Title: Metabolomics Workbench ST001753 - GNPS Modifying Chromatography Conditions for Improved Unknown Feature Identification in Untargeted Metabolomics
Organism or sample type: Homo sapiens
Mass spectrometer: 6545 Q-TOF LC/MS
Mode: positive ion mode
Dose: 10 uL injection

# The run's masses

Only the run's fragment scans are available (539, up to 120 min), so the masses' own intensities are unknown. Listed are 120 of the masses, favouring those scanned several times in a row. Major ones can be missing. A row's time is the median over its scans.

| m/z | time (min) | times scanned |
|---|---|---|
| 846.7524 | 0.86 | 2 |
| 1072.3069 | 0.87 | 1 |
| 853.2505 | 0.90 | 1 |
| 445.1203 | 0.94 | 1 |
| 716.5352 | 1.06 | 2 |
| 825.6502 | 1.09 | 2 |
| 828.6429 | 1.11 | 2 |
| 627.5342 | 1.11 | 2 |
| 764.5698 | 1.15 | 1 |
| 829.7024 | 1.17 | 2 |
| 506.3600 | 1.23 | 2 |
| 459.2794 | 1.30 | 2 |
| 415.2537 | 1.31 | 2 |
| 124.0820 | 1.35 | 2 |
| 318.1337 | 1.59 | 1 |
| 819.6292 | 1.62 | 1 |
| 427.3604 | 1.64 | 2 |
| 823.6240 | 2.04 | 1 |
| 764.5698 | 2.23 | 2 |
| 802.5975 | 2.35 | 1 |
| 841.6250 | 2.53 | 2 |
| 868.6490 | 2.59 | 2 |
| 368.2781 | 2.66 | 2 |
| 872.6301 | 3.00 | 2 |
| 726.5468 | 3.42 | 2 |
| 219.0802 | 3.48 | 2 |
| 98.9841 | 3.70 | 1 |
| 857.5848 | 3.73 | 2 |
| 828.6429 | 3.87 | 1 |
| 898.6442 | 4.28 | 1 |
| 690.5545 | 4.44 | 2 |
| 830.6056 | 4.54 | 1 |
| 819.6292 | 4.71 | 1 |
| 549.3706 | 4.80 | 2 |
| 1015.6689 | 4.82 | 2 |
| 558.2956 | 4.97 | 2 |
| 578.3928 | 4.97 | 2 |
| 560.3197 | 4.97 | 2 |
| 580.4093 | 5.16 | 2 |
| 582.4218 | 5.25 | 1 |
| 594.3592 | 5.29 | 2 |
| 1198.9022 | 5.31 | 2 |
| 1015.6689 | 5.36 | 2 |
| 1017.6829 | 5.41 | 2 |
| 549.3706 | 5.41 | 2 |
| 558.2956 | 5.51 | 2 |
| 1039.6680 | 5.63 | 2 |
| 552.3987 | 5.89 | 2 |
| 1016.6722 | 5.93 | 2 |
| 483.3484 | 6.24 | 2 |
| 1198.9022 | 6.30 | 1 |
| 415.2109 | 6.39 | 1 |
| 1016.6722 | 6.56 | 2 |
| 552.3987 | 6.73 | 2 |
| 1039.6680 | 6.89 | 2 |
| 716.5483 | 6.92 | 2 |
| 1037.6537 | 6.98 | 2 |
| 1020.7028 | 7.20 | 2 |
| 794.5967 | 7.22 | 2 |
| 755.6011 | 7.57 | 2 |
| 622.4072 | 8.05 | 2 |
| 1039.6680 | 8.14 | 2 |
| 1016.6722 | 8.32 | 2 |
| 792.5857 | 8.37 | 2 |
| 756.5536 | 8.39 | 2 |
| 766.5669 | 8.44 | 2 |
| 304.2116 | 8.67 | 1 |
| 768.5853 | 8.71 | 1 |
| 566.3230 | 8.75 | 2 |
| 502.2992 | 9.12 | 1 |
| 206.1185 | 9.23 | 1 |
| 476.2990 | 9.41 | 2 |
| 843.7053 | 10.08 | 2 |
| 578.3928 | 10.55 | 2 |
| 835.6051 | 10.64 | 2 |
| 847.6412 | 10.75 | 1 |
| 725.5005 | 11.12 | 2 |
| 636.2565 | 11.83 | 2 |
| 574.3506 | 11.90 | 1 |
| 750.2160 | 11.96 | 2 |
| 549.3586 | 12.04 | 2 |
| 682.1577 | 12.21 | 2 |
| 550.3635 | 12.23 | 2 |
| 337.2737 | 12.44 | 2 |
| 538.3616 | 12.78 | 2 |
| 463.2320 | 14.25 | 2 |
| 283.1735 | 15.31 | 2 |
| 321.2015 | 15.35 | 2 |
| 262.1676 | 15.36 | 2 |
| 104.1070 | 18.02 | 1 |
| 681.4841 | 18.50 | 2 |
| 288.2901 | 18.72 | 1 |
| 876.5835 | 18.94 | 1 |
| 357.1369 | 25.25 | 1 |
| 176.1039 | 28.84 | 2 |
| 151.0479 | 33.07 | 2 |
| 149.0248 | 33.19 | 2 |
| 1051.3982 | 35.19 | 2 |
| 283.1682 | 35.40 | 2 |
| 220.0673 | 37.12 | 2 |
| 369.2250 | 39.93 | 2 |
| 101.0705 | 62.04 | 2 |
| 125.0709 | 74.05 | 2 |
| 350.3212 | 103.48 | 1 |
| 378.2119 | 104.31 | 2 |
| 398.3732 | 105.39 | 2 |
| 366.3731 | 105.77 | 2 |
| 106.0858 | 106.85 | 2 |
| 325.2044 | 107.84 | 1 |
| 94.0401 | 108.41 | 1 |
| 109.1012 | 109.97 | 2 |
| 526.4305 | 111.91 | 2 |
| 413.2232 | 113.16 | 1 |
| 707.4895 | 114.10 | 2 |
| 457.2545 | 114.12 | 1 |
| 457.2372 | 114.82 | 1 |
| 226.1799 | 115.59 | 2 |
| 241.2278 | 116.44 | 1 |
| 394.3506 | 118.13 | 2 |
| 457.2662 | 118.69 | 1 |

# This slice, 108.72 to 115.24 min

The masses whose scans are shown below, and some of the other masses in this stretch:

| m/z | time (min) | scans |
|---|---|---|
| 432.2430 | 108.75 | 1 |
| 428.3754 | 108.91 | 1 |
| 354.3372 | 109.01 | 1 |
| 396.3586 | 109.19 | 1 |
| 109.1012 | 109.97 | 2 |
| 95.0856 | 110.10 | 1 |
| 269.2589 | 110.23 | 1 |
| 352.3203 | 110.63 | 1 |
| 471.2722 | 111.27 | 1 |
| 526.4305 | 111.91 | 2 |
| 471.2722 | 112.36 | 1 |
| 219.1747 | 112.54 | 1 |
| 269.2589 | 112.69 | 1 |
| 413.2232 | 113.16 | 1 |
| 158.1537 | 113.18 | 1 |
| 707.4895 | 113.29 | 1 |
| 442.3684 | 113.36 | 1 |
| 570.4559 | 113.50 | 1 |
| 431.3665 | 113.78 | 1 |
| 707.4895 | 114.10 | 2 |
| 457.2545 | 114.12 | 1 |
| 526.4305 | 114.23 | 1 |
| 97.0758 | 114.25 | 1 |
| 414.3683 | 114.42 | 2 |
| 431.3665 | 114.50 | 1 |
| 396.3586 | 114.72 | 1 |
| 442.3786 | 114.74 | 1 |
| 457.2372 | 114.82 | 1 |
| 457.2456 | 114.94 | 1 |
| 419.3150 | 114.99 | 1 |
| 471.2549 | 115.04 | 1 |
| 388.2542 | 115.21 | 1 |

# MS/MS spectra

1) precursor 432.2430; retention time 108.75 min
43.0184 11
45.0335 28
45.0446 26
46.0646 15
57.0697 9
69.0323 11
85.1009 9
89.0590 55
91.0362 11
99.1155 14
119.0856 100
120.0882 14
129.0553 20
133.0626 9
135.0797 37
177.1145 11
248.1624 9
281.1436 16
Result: Small ions: 119.0856 C9H11+, 99.1155 C7H15+, 89.0590 C4H9O2+, 85.1009 C6H13+, 57.0697 C4H9+, 46.0646 C2H8N+, 45.0335 C2H5O+, 43.0184 C2H3O+. Often a marker: 89.0590 (polyethylene glycol unit); isomers are possible. No formula scored well. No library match.

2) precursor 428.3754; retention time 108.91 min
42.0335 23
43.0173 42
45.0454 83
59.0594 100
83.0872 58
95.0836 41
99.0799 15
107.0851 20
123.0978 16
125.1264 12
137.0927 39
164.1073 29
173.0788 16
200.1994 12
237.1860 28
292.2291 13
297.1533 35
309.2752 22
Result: Small ions: 107.0851 C8H11+, 59.0594 C2H7N2+, 43.0173 C2H3O+, 42.0335 C2H4N+. No formula scored well. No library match.

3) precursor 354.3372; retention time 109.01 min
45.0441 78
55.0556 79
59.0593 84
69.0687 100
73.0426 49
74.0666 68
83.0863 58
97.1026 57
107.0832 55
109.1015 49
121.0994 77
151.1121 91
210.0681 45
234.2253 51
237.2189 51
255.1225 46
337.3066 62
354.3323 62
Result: Small ions: 151.1121 C10H15O+, 109.1015 C8H13+, 83.0863 C6H11+, 69.0687 C5H9+, 59.0593 C2H7N2+. No formula scored well. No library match.

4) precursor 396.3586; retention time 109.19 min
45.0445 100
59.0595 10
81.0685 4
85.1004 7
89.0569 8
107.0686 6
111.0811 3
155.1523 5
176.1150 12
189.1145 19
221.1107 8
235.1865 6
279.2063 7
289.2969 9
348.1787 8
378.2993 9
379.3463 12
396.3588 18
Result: Small ions: 85.1004 C6H13+, 59.0595 C2H7N2+. Tentative formulas, best first: C23H46N3O2+, score 0.09. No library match.

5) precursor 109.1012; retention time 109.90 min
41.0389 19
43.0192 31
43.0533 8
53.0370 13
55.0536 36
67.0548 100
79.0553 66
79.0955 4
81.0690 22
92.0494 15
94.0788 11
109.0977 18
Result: The ion is C8H13+.
Fragment ions:
41.0389 = C3H5+ (C5H8 lost)
43.0533 = C3H7+ (C5H6 lost)
55.0536 = C4H7+ (C4H6 lost)
67.0548 = C5H7+ (C3H6 lost)
79.0553 = C6H7+ (C2H6 lost)
81.0690 = C6H9+ (C2H4 lost)

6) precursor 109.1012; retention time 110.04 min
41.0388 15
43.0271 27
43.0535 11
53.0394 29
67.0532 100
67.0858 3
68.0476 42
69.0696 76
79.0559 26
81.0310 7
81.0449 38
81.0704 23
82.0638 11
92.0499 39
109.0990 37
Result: The ion is C8H13+.
Fragment ions:
41.0388 = C3H5+ (C5H8 lost)
43.0535 = C3H7+ (C5H6 lost)
53.0394 = C4H5+ (C4H8 lost)
67.0532 = C5H7+ (C3H6 lost)
69.0696 = C5H9+ (C3H4 lost)
81.0704 = C6H9+ (C2H4 lost)

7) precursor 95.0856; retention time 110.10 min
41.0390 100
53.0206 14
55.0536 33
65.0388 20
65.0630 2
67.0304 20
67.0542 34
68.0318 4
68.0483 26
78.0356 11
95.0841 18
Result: The ion is C7H11+.
Fragment ions:
41.0390 = C3H5+ (C4H6 lost)
55.0536 = C4H7+ (C3H4 lost)
65.0388 = C5H5+ (C2H6 lost)
67.0542 = C5H7+ (C2H4 lost)

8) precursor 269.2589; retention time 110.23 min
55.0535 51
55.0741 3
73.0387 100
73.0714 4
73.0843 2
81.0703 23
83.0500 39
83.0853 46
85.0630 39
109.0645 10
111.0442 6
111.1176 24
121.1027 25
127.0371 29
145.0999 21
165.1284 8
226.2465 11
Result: Ion C16H33N2O+, likely [M+H]+ of C16H32N2O; structure open.
Fragment ions:
55.0535 = C4H7+
73.0387 = C2H5N2O+ (C14H28 lost)
81.0703 = C6H9+ (C10H24N2O lost)
83.0500 = C5H7O+ (C11H26N2 lost)
83.0853 = C6H11+ (C10H22N2O lost)
109.0645 = C7H9O+
111.1176 = C8H15+ (C8H18N2O lost)
145.0999 = C11H13+

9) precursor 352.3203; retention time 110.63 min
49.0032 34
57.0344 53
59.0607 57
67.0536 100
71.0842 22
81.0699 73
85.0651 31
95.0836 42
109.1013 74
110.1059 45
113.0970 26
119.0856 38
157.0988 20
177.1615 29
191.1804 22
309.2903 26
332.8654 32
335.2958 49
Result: Tentative composition C22H42NO2+.
Fragment ions:
57.0344 = C3H5O+
67.0536 = C5H7+
71.0842 = C5H11+
81.0699 = C6H9+
85.0651 = C5H9O+
109.1013 = C8H13+
113.0970 = C7H13O+
119.0856 = C9H11+
191.1804 = C14H23+ (C8H19NO2 lost)
335.2958 = C22H39O2+ (NH3 lost)

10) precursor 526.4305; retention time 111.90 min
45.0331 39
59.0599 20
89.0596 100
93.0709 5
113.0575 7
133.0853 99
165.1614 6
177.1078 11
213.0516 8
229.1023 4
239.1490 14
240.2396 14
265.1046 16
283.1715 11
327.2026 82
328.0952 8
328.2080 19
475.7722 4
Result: Ion C27H60NO8+, likely [M+NH4]+ of C27H56O8; structure open.
Fragment ions:
45.0331 = C2H5O+
93.0709 = C7H9+
239.1490 = C10H23O6+
327.2026 = C14H31O8+ (C13H29N lost)
Chance of each structure for C27H56O8 [M+NH4]+:
CCCCCCCCCCCCCOCCOCCOCCOCCOCCOCCOCCO 0.18
CCCCCCCCCCCC(C)OCCOCCOCCOCCOCCOCCOCCO (in silico) 0.06
something else 0.76

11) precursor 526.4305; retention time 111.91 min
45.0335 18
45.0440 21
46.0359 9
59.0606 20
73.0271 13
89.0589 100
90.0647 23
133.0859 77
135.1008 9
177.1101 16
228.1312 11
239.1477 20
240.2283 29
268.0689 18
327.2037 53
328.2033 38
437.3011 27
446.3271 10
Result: The ion is C27H60NO8+. A better scan would help confirm this.

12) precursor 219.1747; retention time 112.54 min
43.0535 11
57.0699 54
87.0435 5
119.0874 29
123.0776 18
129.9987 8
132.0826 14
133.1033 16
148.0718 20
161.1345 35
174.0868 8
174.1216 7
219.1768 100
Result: Small ions: 57.0699 C4H9+, 43.0535 C3H7+. No formula scored well. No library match.

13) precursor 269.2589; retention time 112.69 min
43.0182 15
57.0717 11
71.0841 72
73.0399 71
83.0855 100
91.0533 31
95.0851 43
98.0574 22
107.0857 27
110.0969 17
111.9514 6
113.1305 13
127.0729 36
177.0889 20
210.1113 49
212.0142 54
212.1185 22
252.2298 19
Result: Ion C16H33N2O+, likely [M+H]+ of C16H32N2O; structure open.

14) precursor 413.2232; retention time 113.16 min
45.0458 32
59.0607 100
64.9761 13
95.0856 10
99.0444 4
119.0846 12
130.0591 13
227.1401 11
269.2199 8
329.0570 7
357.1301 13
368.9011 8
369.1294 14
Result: Small ions: 95.0856 C7H11+, 59.0607 C2H7N2+. No formula scored well. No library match.

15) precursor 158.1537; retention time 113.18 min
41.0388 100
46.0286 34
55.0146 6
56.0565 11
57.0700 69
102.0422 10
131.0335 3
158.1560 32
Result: Ion C9H20NO+, likely [M+H]+ of C9H19NO; structure open.
Fragment ions:
41.0388 = C3H5+ (C6H15NO lost)
46.0286 = CH4NO+ (C8H16 lost)
57.0700 = C4H9+ (C5H11NO lost)

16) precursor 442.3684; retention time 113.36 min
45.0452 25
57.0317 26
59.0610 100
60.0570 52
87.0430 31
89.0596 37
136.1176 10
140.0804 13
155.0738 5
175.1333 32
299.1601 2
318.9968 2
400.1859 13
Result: Small ions: 89.0596 C4H9O2+, 87.0430 C4H7O2+, 59.0610 C2H7N2+. Often a marker: 89.0596 (polyethylene glycol unit); isomers are possible. No formula scored well. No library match.

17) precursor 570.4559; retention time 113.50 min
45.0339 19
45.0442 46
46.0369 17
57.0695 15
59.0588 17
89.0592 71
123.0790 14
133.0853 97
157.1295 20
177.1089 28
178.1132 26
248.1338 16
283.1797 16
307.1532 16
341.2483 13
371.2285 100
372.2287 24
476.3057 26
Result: Small ions: 89.0592 C4H9O2+, 57.0695 C4H9+, 45.0339 C2H5O+. Often a marker: 89.0592 (polyethylene glycol unit); isomers are possible. No formula scored well. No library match.

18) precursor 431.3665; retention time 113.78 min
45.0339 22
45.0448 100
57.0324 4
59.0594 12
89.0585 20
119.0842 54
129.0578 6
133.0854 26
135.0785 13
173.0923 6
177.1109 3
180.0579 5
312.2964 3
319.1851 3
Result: Small ions: 89.0585 C4H9O2+, 59.0594 C2H7N2+, 45.0339 C2H5O+. Often a marker: 89.0585 (polyethylene glycol unit); isomers are possible. No formula scored well. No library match.

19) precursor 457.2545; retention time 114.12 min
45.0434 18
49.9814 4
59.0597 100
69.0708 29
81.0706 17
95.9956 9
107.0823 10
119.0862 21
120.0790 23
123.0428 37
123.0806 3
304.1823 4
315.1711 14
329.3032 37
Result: Small ions: 119.0862 C9H11+, 81.0706 C6H9+, 69.0708 C5H9+, 59.0597 C2H7N2+. No formula scored well. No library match.

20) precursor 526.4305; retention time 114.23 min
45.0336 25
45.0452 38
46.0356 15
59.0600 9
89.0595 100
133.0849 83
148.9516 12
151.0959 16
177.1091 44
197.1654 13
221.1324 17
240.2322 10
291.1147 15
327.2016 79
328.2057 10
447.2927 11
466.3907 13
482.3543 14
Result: Tentative composition C27H60NO8+. Likely class: Organooxygen compounds.
Fragment ions:
45.0336 = C2H5O+
151.0959 = C6H15O4+
240.2322 = C15H30NO+
327.2016 = C14H31O8+ (C13H29N lost)

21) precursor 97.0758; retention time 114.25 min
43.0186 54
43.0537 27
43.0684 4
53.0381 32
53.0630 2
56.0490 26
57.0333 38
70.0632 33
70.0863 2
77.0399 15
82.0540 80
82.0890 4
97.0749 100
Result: The ion is C5H9N2+.

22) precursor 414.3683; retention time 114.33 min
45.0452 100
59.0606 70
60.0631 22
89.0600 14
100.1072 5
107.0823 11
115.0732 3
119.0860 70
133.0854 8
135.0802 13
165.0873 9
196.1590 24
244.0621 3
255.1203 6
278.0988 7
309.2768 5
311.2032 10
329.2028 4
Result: Small ions: 119.0860 C9H11+, 89.0600 C4H9O2+, 59.0606 C2H7N2+. Tentative formulas, best first: C23H48N3O3+, score 0.33. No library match.

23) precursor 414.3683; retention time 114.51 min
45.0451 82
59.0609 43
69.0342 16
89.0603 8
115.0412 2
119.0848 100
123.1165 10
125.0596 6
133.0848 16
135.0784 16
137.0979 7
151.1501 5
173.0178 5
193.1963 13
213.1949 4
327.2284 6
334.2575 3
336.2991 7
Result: Small ions: 123.1165 C9H15+, 89.0603 C4H9O2+, 69.0342 C4H5O+, 59.0609 C2H7N2+. Tentative formulas, best first: C23H48N3O3+, score 0.30. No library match.

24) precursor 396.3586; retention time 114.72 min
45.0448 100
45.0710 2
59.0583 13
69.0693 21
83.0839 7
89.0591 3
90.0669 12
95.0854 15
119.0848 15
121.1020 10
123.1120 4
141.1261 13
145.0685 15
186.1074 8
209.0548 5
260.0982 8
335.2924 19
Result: Small ions: 121.1020 C9H13+, 119.0848 C9H11+, 95.0854 C7H11+, 69.0693 C5H9+. Tentative formulas, best first: C23H46N3O2+, score 0.30. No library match.

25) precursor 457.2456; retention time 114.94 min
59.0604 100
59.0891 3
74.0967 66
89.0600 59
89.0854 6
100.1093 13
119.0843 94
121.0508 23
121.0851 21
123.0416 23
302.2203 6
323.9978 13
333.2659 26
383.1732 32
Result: Small ions: 121.0851 C5H13O3+, 89.0600 C4H9O2+, 74.0967 C4H12N+, 59.0604 C2H7N2+. Often a marker: 89.0600 (polyethylene glycol unit); isomers are possible. Tentative formulas, best first: C24H33N4O5+, score 0.15. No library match.

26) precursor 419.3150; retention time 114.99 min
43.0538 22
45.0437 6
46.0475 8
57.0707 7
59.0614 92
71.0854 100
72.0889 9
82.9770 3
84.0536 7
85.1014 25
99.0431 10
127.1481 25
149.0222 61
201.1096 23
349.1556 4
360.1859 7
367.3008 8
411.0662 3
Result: Ion C26H43O4+, likely [M+H]+ of C26H42O4; structure open. Likely class: Benzene and substituted derivatives.
Fragment ions:
43.0538 = C3H7+
57.0707 = C4H9+
71.0854 = C5H11+
85.1014 = C6H13+
99.0431 = C5H7O2+
127.1481 = C9H19+
149.0222 = C8H5O3+

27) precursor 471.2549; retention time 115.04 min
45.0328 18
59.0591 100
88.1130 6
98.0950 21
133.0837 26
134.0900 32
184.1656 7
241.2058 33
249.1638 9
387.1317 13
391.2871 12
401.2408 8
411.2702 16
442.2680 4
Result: Mass differences fit HPO3 to 391.2871. Small ions: 88.1130 C5H14N+, 59.0591 C2H7N2+, 45.0328 C2H5O+. No formula scored well. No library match.

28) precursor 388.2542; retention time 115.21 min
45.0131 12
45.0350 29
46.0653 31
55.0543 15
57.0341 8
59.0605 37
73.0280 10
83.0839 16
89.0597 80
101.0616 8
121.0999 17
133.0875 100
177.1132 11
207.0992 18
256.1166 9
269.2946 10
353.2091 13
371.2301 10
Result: Tentative composition C16H38NO9+.
Fragment ions:
55.0543 = C4H7+
57.0341 = C3H5O+
73.0280 = C3H5O2+
89.0597 = C4H9O2+
121.0999 = C9H13+
177.1132 = C8H17O4+

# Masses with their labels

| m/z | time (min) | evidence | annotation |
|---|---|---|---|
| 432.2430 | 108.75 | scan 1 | unknown |
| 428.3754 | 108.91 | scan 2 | unknown |
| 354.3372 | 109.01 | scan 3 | unknown |
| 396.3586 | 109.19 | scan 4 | unknown |
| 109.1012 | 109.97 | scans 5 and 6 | C8H13+ |
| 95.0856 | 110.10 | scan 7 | C7H11+ |
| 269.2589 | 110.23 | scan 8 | probably C16H32N2O [M+H]+ |
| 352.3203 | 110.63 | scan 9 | tentatively C22H42NO2+ |
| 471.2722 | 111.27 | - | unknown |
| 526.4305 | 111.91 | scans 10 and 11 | probably C27H56O8 [M+NH4]+ |
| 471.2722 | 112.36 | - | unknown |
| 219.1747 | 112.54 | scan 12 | unknown |
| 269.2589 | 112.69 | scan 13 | probably C16H32N2O [M+H]+ |
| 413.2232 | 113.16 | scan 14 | unknown |
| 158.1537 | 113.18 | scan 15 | probably C9H19NO [M+H]+ |
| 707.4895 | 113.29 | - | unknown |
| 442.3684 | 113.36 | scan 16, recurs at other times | unknown (perhaps background, or a peak's tail) |
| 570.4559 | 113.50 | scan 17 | unknown |
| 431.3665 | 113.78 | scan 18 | unknown |
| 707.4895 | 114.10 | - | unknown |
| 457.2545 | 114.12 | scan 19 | unknown |
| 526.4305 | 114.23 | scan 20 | tentatively C27H60NO8+ |
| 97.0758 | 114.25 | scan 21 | probably C5H9N2+ |
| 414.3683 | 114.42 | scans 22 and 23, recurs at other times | unknown (perhaps background, or a peak's tail) |
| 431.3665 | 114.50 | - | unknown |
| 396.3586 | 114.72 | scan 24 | unknown |
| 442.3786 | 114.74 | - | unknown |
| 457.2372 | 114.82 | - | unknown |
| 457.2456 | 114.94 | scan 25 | unknown |
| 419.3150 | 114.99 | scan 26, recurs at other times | probably C26H42O4 [M+H]+ (perhaps background, or a peak's tail) |
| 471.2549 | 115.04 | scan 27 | unknown |
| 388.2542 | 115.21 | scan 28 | tentatively C16H38NO9+ |